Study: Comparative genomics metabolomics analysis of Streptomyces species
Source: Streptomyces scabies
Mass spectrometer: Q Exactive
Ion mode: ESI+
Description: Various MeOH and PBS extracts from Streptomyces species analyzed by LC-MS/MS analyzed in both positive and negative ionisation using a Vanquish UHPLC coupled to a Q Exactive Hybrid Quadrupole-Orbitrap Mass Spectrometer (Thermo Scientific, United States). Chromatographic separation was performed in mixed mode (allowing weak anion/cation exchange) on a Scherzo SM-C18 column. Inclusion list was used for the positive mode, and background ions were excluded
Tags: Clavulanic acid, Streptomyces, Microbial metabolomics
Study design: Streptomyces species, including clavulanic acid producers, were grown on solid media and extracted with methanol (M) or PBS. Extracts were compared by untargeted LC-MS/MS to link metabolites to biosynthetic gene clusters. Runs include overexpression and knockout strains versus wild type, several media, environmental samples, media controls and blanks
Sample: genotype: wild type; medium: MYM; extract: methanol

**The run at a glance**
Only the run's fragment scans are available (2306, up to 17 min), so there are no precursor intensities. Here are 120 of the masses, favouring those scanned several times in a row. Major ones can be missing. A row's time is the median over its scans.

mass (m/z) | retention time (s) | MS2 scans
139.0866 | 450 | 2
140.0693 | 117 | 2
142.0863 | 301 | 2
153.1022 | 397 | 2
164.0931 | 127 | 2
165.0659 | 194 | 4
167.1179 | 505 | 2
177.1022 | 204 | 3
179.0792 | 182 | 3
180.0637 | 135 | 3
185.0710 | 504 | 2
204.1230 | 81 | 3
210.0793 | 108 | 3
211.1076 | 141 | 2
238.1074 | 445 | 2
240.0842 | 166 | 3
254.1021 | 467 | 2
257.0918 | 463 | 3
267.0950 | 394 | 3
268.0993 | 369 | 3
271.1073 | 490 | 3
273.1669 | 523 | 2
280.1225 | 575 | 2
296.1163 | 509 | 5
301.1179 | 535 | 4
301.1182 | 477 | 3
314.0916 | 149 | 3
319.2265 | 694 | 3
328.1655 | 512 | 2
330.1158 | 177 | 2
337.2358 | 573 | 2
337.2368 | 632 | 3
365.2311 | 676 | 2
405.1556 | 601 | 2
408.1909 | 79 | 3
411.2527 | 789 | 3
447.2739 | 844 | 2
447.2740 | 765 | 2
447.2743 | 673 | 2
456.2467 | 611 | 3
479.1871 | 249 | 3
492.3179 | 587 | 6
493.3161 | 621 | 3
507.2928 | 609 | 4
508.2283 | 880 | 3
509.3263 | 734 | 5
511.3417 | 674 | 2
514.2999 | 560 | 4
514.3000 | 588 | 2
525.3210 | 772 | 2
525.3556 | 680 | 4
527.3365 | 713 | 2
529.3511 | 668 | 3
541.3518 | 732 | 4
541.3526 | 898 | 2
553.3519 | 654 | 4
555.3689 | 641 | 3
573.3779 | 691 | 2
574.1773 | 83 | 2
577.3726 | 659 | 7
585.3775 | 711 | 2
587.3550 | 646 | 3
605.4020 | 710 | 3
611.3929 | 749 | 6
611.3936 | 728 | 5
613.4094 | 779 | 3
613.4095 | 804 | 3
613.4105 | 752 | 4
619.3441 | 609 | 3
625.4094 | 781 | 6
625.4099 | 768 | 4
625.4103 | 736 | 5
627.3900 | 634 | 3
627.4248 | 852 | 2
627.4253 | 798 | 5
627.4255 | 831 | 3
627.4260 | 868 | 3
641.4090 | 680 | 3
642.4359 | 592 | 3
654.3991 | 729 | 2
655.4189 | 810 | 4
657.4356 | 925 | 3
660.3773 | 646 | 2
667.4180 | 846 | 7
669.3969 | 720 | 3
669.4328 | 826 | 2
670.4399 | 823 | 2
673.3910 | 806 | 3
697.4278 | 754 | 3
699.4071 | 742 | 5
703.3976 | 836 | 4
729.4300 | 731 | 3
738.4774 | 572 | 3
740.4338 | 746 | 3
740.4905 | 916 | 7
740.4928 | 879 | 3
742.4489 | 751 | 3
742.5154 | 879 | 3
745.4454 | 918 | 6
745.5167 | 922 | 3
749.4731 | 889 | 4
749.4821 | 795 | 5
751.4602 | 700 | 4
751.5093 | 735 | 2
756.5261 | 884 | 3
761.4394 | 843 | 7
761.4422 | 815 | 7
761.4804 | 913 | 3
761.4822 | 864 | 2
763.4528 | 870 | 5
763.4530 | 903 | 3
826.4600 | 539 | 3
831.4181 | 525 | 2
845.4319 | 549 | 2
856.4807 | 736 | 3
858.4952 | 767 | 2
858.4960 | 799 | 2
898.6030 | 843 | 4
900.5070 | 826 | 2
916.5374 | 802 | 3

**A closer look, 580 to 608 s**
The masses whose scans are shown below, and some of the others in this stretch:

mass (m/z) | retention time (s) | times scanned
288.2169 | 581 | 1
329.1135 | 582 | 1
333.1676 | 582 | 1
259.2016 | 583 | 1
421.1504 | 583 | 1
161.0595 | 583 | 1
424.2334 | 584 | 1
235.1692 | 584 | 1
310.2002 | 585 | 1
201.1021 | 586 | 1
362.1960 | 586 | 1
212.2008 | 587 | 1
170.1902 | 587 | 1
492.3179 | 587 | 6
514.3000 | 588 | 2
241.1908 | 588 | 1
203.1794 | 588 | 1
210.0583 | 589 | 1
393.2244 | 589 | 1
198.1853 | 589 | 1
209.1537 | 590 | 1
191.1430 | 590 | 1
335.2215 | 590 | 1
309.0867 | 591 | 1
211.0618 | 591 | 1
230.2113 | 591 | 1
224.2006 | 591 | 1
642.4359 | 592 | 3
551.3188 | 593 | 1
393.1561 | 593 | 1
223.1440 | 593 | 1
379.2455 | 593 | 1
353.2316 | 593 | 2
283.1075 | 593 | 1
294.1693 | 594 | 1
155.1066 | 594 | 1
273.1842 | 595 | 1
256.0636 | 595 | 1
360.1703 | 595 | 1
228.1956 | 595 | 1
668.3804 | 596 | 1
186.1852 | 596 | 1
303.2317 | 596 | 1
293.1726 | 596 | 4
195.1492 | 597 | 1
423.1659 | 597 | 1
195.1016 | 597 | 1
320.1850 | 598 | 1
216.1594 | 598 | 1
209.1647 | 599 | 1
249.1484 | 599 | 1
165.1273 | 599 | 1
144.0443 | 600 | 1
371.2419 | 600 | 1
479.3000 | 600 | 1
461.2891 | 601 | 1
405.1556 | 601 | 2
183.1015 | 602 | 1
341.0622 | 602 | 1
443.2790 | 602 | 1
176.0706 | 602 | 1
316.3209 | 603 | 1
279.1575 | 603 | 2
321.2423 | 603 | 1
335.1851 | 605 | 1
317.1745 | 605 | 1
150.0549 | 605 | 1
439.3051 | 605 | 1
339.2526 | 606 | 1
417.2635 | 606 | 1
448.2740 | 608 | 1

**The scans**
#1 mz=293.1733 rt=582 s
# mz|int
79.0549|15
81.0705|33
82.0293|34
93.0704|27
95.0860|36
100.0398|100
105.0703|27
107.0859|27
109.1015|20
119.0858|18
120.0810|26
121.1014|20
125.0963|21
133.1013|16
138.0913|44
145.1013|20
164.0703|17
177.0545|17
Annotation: Fragments with one fitting formula: 145.1013 C11H13+, 133.1013 C10H13+, 125.0963 C8H13O+, 121.1014 C9H13+, 120.0810 C8H10N+, 119.0858 C9H11+, 109.1015 C8H13+, 107.0859 C8H11+, 105.0703 C8H9+, 100.0398 C4H6NO2+, 95.0860 C7H11+, 93.0704 C7H9+, 82.0293 C4H4NO+, 81.0705 C6H9+.

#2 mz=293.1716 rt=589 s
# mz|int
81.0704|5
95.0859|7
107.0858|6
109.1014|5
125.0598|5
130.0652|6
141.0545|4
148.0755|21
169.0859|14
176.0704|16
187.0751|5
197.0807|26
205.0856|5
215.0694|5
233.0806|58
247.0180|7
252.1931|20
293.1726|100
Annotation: Best ion formula, uncertain: C15H26NaO4+. This scan alone may not settle the call.

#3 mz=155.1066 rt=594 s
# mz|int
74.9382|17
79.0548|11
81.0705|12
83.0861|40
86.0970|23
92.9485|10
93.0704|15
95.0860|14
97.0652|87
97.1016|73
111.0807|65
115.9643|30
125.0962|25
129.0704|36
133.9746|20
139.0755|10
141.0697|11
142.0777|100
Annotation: Precursor loses CH2O to 125.0962, C2H4O2 to 95.0860. Fragments with one fitting formula: 139.0755 C8H11O2+, 125.0962 C8H13O+, 111.0807 C7H11O+, 97.1016 C7H13+, 97.0652 C6H9O+, 95.0860 C7H11+, 93.0704 C7H9+, 86.0970 C5H12N+, 83.0861 C6H11+, 79.0548 C6H7+.

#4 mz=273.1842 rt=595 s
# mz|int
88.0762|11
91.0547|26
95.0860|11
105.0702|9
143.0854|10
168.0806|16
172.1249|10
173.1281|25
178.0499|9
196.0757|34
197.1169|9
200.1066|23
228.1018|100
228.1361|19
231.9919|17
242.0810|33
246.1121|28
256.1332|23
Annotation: Fragments with one fitting formula: 143.0854 C11H11+, 105.0702 C8H9+, 95.0860 C7H11+, 91.0547 C7H7+.

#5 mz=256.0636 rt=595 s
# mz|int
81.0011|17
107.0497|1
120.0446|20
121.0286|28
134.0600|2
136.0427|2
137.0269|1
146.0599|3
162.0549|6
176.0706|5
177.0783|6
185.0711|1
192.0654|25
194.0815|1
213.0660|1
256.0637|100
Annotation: Level 4: C11H13NO4S | [M+H]+.
Fragment ions: 256.0637 = C11H14NO4S+ precursor | 192.0654 = C10H10NO3+ (loss of CH4OS) | 177.0783 = C10H11NO2+• | 176.0706 = C10H10NO2+ (loss of CH4O2S) | 162.0549 = C9H8NO2+ (loss of C2H6O2S) | 146.0599 = C9H8NO+ | 136.0427 = C4H10NO2S+ | 134.0600 = C8H8NO+ | 121.0286 = C7H5O2+ | 120.0446 = C7H6NO+ | 81.0011 = CH5O2S+

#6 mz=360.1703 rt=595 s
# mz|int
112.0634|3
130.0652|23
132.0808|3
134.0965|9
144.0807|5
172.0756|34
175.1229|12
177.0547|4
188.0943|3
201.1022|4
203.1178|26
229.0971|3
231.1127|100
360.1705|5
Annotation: C22H22N3O2+; most likely C22H21N3O2 as [M+H]+. No structure assigned. (p = 0.89).
Fragment ions: 360.1705 = C22H22N3O2+ precursor | 231.1127 = C13H15N2O2+ | 203.1178 = C12H15N2O+ | 201.1022 = C12H13N2O+ | 175.1229 = C11H15N2+ | 172.0756 = C11H10NO+ | 144.0807 = C10H10N+ | 134.0965 = C9H12N+ | 130.0652 = C9H8N+

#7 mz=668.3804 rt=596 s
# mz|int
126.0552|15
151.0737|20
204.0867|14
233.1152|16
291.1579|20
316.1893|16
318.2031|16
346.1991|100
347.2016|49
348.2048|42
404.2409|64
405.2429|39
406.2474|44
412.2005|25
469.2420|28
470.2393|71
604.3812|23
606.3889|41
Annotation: Fragments with one fitting formula: 126.0552 C6H8NO2+.

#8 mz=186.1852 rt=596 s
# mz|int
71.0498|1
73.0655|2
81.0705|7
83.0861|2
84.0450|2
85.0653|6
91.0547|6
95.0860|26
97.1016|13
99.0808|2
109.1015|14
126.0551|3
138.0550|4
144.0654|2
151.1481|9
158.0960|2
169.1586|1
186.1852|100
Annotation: The ion is C11H24NO+. (p = 0.99).
Fragment ions: 186.1852 = C11H24NO+ precursor | 169.1586 = C11H21O+ (loss of NH3) | 151.1481 = C11H19+ (loss of H2O + NH3) | 109.1015 = C8H13+ | 99.0808 = C6H11O+ (loss of C5H13N) | 97.1016 = C7H13+ (loss of C4H11NO) | 95.0860 = C7H11+ | 85.0653 = C5H9O+ | 83.0861 = C6H11+ | 81.0705 = C6H9+ | 73.0655 = C4H9O+ | 71.0498 = C4H7O+

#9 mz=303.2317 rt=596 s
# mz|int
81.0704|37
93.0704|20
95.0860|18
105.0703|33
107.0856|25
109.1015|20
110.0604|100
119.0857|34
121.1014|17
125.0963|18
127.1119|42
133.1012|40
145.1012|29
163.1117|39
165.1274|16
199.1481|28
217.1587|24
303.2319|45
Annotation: The ion is C20H31O2+. (p = 1.00).
Fragment ions: 303.2319 = C20H31O2+ precursor | 217.1587 = C15H21O+ (loss of C5H10O) | 199.1481 = C15H19+ | 165.1274 = C11H17O+ | 163.1117 = C11H15O+ | 145.1012 = C11H13+ | 133.1012 = C10H13+ | 127.1119 = C8H15O+ | 125.0963 = C8H13O+ | 121.1014 = C9H13+ | 119.0857 = C9H11+ | 109.1015 = C8H13+ | 107.0856 = C8H11+ | 105.0703 = C8H9+ | 95.0860 = C7H11+ | 93.0704 = C7H9+ | 81.0704 = C6H9+

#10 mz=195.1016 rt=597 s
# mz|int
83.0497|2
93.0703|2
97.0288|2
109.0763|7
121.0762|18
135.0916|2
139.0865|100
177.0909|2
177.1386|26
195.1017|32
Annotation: Best ion formula, uncertain: C11H15O3+. Much of the strong signal is not assigned to this ion.

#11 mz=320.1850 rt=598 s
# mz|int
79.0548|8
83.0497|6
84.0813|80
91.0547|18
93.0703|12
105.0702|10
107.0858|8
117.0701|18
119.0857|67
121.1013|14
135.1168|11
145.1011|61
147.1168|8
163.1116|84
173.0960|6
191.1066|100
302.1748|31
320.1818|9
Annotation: [M+H]+ of C18H25NO4; a weak lead is Coronatine, CCC1C=C(C(=O)NC2(C(=O)O)CC2CC)C2CCC(=O)C2C1 or something close to it. (p = 0.51).
Fragment ions: 302.1748 = C18H24NO3+ (loss of H2O) | 191.1066 = C12H15O2+ | 173.0960 = C12H13O+ | 163.1116 = C11H15O+ | 147.1168 = C11H15+ | 145.1011 = C11H13+ | 135.1168 = C10H15+ | 121.1013 = C9H13+ | 119.0857 = C9H11+ | 117.0701 = C9H9+ | 107.0858 = C8H11+ | 105.0702 = C8H9+ | 93.0703 = C7H9+ | 91.0547 = C7H7+ | 84.0813 = C5H10N+ | 83.0497 = C5H7O+ | 79.0548 = C6H7+
Candidates for C18H25NO4 [M+H]+, with the chance of each: Coronatine, CCC1C=C(C(=O)NC2(C(=O)O)CC2CC)C2CCC(=O)C2C1 0.34 | CCC1C=C(C(=O)N2C(=O)OCC2C(C)C)C2CCC(=O)C2C1 0.05 | other 0.61

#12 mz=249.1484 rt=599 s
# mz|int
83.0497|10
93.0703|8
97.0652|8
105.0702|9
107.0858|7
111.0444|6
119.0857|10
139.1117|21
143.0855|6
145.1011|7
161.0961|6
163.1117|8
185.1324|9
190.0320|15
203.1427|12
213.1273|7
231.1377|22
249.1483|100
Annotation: The ion is C15H21O3+. (p = 1.00).
Fragment ions: 249.1483 = C15H21O3+ precursor | 231.1377 = C15H19O2+ (loss of H2O) | 213.1273 = C15H17O+ (loss of 2 H2O) | 203.1427 = C14H19O+ (loss of CH2O2) | 185.1324 = C14H17+ (loss of CH2O2 + H2O) | 163.1117 = C11H15O+ (loss of C4H6O2) | 161.0961 = C11H13O+ (loss of C4H8O2) | 145.1011 = C11H13+ | 143.0855 = C11H11+ | 139.1117 = C9H15O+ | 119.0857 = C9H11+ | 111.0444 = C6H7O2+ | 107.0858 = C8H11+ | 105.0702 = C8H9+ | 97.0652 = C6H9O+ | 93.0703 = C7H9+ | 83.0497 = C5H7O+

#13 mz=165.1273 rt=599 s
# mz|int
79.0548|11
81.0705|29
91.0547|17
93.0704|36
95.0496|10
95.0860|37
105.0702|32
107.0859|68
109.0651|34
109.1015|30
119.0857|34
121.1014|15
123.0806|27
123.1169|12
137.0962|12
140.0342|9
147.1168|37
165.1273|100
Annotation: The ion is C11H17O+. (p = 1.00).
Fragment ions: 165.1273 = C11H17O+ precursor | 147.1168 = C11H15+ (loss of H2O) | 137.0962 = C9H13O+ (loss of C2H4) | 123.1169 = C9H15+ (loss of C2H2O) | 123.0806 = C8H11O+ (loss of C3H6) | 121.1014 = C9H13+ (loss of C2H4O) | 119.0857 = C9H11+ (loss of C2H6O) | 109.1015 = C8H13+ (loss of C3H4O) | 109.0651 = C7H9O+ (loss of C4H8) | 107.0859 = C8H11+ (loss of C3H6O) | 105.0702 = C8H9+ (loss of C3H8O) | 95.0860 = C7H11+ (loss of C4H6O) | 95.0496 = C6H7O+ (loss of C5H10) | 93.0704 = C7H9+ (loss of C4H8O) | 91.0547 = C7H7+ (loss of C4H10O) | 81.0705 = C6H9+ (loss of C5H8O) | 79.0548 = C6H7+ (loss of C5H10O)

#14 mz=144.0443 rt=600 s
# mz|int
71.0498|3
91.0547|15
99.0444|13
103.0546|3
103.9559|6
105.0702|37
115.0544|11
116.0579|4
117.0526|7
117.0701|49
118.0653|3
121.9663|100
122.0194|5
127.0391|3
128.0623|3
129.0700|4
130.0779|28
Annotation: Best ion formula, uncertain: C9H6NO+. This spectrum alone may not be enough to confirm it. Much of the strong signal is not assigned to this ion.

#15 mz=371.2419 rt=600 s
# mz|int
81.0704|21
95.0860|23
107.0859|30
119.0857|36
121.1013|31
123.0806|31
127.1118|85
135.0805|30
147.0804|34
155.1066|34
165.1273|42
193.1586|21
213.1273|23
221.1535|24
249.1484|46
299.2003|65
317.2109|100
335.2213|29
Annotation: C20H35O6+; most likely C20H34O6 as [M+H]+. No structure assigned. (p = 0.94).
Fragment ions: 335.2213 = C20H31O4+ (loss of 2 H2O) | 317.2109 = C20H29O3+ (loss of 3 H2O) | 299.2003 = C20H27O2+ | 221.1535 = C14H21O2+ | 193.1586 = C13H21O+ | 165.1273 = C11H17O+ | 155.1066 = C9H15O2+ | 147.0804 = C10H11O+ | 135.0805 = C9H11O+ | 127.1118 = C8H15O+ | 123.0806 = C8H11O+ | 121.1013 = C9H13+ | 119.0857 = C9H11+ | 107.0859 = C8H11+ | 95.0860 = C7H11+ | 81.0704 = C6H9+

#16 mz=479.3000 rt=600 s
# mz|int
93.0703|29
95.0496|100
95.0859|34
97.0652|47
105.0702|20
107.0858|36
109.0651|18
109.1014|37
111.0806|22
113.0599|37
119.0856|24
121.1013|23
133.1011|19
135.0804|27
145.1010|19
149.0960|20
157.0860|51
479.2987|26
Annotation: The ion is C27H43O7+. (p = 1.00).
Fragment ions: 479.2987 = C27H43O7+ precursor | 157.0860 = C8H13O3+ | 149.0960 = C10H13O+ | 145.1010 = C11H13+ | 135.0804 = C9H11O+ | 133.1011 = C10H13+ | 121.1013 = C9H13+ | 119.0856 = C9H11+ | 113.0599 = C6H9O2+ | 111.0806 = C7H11O+ | 109.1014 = C8H13+ | 109.0651 = C7H9O+ | 107.0858 = C8H11+ | 105.0702 = C8H9+ | 97.0652 = C6H9O+ | 95.0859 = C7H11+ | 95.0496 = C6H7O+ | 93.0703 = C7H9+

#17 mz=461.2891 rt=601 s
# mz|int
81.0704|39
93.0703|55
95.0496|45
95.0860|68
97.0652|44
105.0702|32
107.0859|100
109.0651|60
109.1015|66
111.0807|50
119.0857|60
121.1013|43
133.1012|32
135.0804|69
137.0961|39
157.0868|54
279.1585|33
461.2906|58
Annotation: The ion is C27H41O6+. (p = 0.96).
Fragment ions: 461.2906 = C27H41O6+ precursor | 157.0868 = C8H13O3+ | 137.0961 = C9H13O+ | 135.0804 = C9H11O+ | 133.1012 = C10H13+ | 121.1013 = C9H13+ | 119.0857 = C9H11+ | 111.0807 = C7H11O+ | 109.1015 = C8H13+ | 109.0651 = C7H9O+ | 107.0859 = C8H11+ | 105.0702 = C8H9+ | 97.0652 = C6H9O+ | 95.0860 = C7H11+ | 95.0496 = C6H7O+ | 93.0703 = C7H9+ | 81.0704 = C6H9+

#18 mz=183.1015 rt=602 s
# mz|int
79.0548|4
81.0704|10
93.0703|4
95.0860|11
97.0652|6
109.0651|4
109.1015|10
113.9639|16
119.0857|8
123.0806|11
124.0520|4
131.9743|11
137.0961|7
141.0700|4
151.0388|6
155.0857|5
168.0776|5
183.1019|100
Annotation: C10H15O3+; most likely C10H14O3 as [M+H]+. No structure assigned. (p = 0.85).
Fragment ions: 183.1019 = C10H15O3+ precursor | 168.0776 = C9H12O3+• | 137.0961 = C9H13O+ (loss of CH2O2) | 124.0520 = C7H8O2+• | 123.0806 = C8H11O+ (loss of C2H4O2) | 119.0857 = C9H11+ (loss of CH2O2 + H2O) | 109.1015 = C8H13+ (loss of C2H2O3) | 109.0651 = C7H9O+ (loss of C3H6O2) | 97.0652 = C6H9O+ (loss of C4H6O2) | 95.0860 = C7H11+ (loss of C3H4O3) | 93.0703 = C7H9+ (loss of C3H6O3) | 81.0704 = C6H9+ | 79.0548 = C6H7+
Candidates for C10H14O3 [M+H]+, with the chance of each: Furfuryl pentanoate, CCCCC(=O)OCc1ccco1 0.14 | other 0.86

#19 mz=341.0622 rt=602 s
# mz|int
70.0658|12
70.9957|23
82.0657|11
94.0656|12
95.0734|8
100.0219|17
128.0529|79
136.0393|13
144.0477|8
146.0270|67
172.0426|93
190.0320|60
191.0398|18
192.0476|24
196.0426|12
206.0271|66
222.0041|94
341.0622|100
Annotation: C14H17N2O4S2+; most likely C14H16N2O4S2 as [M+H]+. No structure assigned. (p = 0.98).
Fragment ions: 341.0622 = C14H17N2O4S2+ precursor | 222.0041 = C10H8NOS2+ | 206.0271 = C10H8NO2S+ | 196.0426 = C9H10NO2S+ | 192.0476 = C10H10NOS+ | 191.0398 = C10H9NOS+• | 190.0320 = C10H8NOS+ | 172.0426 = C7H10NO2S+ | 146.0270 = C5H8NO2S+ | 144.0477 = C6H10NOS+ | 136.0393 = C7H6NO2+ | 128.0529 = C6H10NS+ | 100.0219 = C4H6NS+ | 94.0656 = C6H8N+ | 82.0657 = C5H8N+ | 70.9957 = C3H3S+ | 70.0658 = C4H8N+

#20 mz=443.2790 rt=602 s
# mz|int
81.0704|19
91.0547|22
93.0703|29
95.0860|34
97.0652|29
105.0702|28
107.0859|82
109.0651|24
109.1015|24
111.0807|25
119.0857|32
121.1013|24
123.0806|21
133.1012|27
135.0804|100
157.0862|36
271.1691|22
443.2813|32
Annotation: The ion is C27H39O5+. (p = 1.00).
Fragment ions: 443.2813 = C27H39O5+ precursor | 271.1691 = C18H23O2+ | 157.0862 = C8H13O3+ | 135.0804 = C9H11O+ | 133.1012 = C10H13+ | 123.0806 = C8H11O+ | 121.1013 = C9H13+ | 119.0857 = C9H11+ | 111.0807 = C7H11O+ | 109.1015 = C8H13+ | 109.0651 = C7H9O+ | 107.0859 = C8H11+ | 105.0702 = C8H9+ | 97.0652 = C6H9O+ | 95.0860 = C7H11+ | 93.0703 = C7H9+ | 91.0547 = C7H7+ | 81.0704 = C6H9+

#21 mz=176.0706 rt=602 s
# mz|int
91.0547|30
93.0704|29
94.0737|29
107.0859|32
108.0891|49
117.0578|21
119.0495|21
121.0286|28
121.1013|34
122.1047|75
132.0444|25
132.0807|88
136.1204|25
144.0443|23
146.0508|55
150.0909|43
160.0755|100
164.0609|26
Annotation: Best ion formula, uncertain: C10H10NO2+.

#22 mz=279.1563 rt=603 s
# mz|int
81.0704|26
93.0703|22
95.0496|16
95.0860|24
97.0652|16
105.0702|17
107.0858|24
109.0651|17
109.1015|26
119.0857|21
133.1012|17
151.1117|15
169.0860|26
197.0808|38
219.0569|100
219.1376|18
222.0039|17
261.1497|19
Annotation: C14H24NaO4+; most likely C14H24O4 as [M+Na]+. No structure assigned. (p = 0.78).
Fragment ions: 219.1376 = C14H19O2+ | 169.0860 = C9H13O3+ | 151.1117 = C10H15O+ | 133.1012 = C10H13+ | 119.0857 = C9H11+ | 109.1015 = C8H13+ | 109.0651 = C7H9O+ | 107.0858 = C8H11+ | 105.0702 = C8H9+ | 97.0652 = C6H9O+ | 95.0860 = C7H11+ | 95.0496 = C6H7O+ | 93.0703 = C7H9+ | 81.0704 = C6H9+

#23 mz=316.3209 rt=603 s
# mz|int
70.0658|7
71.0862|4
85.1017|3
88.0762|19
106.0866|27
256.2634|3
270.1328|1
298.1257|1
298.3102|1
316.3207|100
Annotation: The ion is C19H42NO2+. (p = 1.00).
Fragment ions: 316.3207 = C19H42NO2+ precursor | 298.3102 = C19H40NO+ (loss of H2O) | 256.2634 = C16H34NO+ (loss of C3H8O) | 85.1017 = C6H13+ | 71.0862 = C5H11+

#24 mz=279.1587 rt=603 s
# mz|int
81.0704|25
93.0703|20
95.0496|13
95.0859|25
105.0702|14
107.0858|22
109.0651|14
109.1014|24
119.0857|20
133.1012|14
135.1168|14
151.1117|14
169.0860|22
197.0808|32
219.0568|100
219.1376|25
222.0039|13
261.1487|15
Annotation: Precursor loses H2O to 261.1487, C2H4O2 to 219.1376, C6H10O4 to 133.1012. Fragments with one fitting formula: 151.1117 C10H15O+, 135.1168 C10H15+, 133.1012 C10H13+, 119.0857 C9H11+, 109.1014 C8H13+, 109.0651 C7H9O+, 107.0858 C8H11+, 105.0702 C8H9+, 95.0859 C7H11+, 95.0496 C6H7O+, 93.0703 C7H9+, 81.0704 C6H9+.

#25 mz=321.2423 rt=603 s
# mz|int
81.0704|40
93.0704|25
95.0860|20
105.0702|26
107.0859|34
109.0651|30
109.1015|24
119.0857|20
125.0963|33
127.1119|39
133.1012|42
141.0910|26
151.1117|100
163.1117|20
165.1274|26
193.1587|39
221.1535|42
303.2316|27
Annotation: The ion is C20H33O3+. (p = 1.00).
Fragment ions: 303.2316 = C20H31O2+ (loss of H2O) | 221.1535 = C14H21O2+ | 193.1587 = C13H21O+ | 165.1274 = C11H17O+ | 163.1117 = C11H15O+ | 151.1117 = C10H15O+ | 141.0910 = C8H13O2+ | 133.1012 = C10H13+ | 127.1119 = C8H15O+ | 125.0963 = C8H13O+ | 119.0857 = C9H11+ | 109.1015 = C8H13+ | 109.0651 = C7H9O+ | 107.0859 = C8H11+ | 105.0702 = C8H9+ | 95.0860 = C7H11+ | 93.0704 = C7H9+ | 81.0704 = C6H9+

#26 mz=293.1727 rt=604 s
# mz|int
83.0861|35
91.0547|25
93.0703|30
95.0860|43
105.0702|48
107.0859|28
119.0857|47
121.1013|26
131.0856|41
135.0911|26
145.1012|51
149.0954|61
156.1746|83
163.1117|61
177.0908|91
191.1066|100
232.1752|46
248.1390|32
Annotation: Fragments with one fitting formula: 163.1117 C11H15O+, 156.1746 C10H22N+, 145.1012 C11H13+, 121.1013 C9H13+, 107.0859 C8H11+, 95.0860 C7H11+, 93.0703 C7H9+, 91.0547 C7H7+, 83.0861 C6H11+.

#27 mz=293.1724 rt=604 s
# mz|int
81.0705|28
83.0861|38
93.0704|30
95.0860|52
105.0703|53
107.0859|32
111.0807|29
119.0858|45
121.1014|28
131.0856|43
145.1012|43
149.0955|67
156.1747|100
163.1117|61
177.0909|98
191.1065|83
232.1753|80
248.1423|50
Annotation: Fragments with one fitting formula: 156.1747 C10H22N+, 121.1014 C9H13+, 111.0807 C7H11O+, 107.0859 C8H11+, 95.0860 C7H11+, 93.0704 C7H9+, 83.0861 C6H11+.

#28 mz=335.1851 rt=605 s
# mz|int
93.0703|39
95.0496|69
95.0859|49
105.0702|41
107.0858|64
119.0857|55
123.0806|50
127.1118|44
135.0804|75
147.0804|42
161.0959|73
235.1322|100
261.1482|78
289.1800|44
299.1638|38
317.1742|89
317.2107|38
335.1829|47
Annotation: The ion is C19H27O5+. (p = 0.99).
Fragment ions: 335.1829 = C19H27O5+ precursor | 317.1742 = C19H25O4+ (loss of H2O) | 299.1638 = C19H23O3+ (loss of 2 H2O) | 289.1800 = C18H25O3+ (loss of CH2O2) | 261.1482 = C16H21O3+ (loss of C3H6O2) | 235.1322 = C14H19O3+ | 161.0959 = C11H13O+ | 147.0804 = C10H11O+ | 135.0804 = C9H11O+ | 127.1118 = C8H15O+ | 123.0806 = C8H11O+ | 119.0857 = C9H11+ | 107.0858 = C8H11+ | 105.0702 = C8H9+ | 95.0859 = C7H11+ | 95.0496 = C6H7O+ | 93.0703 = C7H9+

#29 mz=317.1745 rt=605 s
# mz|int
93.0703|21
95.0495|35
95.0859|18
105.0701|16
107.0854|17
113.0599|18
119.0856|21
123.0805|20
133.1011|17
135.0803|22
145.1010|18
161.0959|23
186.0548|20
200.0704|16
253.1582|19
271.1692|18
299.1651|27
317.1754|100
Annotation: The ion is C19H25O4+. (p = 1.00).
Fragment ions: 317.1754 = C19H25O4+ precursor | 299.1651 = C19H23O3+ (loss of H2O) | 271.1692 = C18H23O2+ (loss of CH2O2) | 253.1582 = C18H21O+ (loss of CH2O2 + H2O) | 161.0959 = C11H13O+ | 145.1010 = C11H13+ | 135.0803 = C9H11O+ | 133.1011 = C10H13+ | 123.0805 = C8H11O+ | 119.0856 = C9H11+ | 113.0599 = C6H9O2+ | 107.0854 = C8H11+ | 105.0701 = C8H9+ | 95.0859 = C7H11+ | 95.0495 = C6H7O+ | 93.0703 = C7H9+

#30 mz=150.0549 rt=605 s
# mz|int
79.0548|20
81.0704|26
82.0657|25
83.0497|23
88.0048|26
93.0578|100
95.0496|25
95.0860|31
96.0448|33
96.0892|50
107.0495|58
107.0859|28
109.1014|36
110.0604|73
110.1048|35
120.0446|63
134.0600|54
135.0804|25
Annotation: The ion is C8H8NO2+. (p = 0.97).
Fragment ions: 120.0446 = C7H6NO+ (loss of CH2O) | 107.0495 = C7H7O+ (loss of HNCO) | 96.0448 = C5H6NO+ (loss of C3H2O) | 95.0496 = C6H7O+ (loss of C2HNO) | 93.0578 = C6H7N+• | 83.0497 = C5H7O+ (loss of C3HNO) | 79.0548 = C6H7+ (loss of C2HNO2)

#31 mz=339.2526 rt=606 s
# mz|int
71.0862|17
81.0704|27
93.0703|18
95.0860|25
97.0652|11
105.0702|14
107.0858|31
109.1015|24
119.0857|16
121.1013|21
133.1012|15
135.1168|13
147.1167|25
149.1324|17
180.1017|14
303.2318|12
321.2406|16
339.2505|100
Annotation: Precursor loses 2 H2O to 303.2318. Fragments with one fitting formula: 149.1324 C11H17+, 147.1167 C11H15+, 135.1168 C10H15+, 133.1012 C10H13+, 121.1013 C9H13+, 119.0857 C9H11+, 109.1015 C8H13+, 107.0858 C8H11+, 105.0702 C8H9+, 97.0652 C6H9O+, 95.0860 C7H11+, 93.0703 C7H9+, 81.0704 C6H9+.

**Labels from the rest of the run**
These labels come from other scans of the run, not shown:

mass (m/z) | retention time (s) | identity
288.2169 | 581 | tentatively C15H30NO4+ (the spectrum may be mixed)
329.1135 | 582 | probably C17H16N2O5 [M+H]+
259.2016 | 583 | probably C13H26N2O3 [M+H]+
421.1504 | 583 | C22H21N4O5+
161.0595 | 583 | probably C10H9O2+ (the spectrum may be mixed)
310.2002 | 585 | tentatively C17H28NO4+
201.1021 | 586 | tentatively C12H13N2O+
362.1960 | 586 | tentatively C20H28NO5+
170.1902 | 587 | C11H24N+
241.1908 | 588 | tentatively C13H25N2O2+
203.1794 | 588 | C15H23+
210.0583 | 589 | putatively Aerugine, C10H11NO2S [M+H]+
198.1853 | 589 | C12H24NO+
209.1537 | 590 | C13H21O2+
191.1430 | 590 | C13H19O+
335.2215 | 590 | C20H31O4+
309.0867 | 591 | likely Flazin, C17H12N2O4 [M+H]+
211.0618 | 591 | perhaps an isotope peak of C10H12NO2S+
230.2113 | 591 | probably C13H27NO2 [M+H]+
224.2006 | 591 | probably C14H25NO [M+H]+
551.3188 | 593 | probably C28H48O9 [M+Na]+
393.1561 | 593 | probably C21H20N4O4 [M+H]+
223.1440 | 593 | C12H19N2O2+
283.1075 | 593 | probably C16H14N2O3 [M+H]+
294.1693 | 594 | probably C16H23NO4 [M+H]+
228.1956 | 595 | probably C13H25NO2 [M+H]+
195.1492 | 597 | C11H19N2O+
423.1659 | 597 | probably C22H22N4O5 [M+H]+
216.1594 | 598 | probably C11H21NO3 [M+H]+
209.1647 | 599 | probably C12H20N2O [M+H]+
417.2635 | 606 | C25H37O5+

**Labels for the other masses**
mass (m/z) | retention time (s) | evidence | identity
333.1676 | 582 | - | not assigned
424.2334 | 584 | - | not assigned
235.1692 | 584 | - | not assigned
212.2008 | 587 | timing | probably [M+H-H2O]+ of the molecule that gives 230.2113 (C13H27NO2)
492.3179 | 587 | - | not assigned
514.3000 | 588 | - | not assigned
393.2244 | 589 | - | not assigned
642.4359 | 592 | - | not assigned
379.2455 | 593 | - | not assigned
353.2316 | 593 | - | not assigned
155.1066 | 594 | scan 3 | not assigned
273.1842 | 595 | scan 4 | not assigned
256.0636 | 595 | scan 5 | probably C11H13NO4S [M+H]+
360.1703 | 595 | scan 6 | probably C22H21N3O2 [M+H]+
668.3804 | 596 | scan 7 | not assigned
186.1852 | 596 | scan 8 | C11H24NO+
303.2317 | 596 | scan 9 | C20H31O2+
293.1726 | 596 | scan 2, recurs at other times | tentatively C15H26NaO4+ (perhaps background, or a peak's tail)
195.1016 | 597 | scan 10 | tentatively C11H15O3+ (the spectrum may be mixed)
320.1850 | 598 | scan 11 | tentatively Coronatine or an isomer, C18H25NO4 [M+H]+
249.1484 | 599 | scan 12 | C15H21O3+
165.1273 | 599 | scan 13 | C11H17O+
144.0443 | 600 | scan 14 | tentatively C9H6NO+ (the spectrum may be mixed)
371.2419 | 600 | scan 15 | probably C20H34O6 [M+H]+
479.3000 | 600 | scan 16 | C27H43O7+
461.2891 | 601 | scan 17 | C27H41O6+
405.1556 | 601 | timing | probably [M+H-H2O]+ of the molecule that gives 423.1659 (C22H22N4O5)
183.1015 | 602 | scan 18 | probably C10H14O3 [M+H]+
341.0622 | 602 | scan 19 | probably C14H16N2O4S2 [M+H]+
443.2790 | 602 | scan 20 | C27H39O5+
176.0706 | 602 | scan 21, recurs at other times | tentatively C10H10NO2+ (perhaps background, or a peak's tail)
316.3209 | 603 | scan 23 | C19H42NO2+
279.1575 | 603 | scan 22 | probably C14H24O4 [M+Na]+
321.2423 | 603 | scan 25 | C20H33O3+
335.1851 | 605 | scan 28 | C19H27O5+
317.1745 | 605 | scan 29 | C19H25O4+
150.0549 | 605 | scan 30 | C8H8NO2+
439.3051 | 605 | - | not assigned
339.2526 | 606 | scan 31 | not assigned
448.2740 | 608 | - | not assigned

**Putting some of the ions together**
- At 591 s, 2 masses probably come from one molecule, C13H27NO2: 230.2113 [M+H]+ and 212.2008 [M+H-H2O]+.
- At 597 s, 2 masses probably come from one molecule, C22H22N4O5: 423.1659 [M+H]+ and 405.1556 [M+H-H2O]+.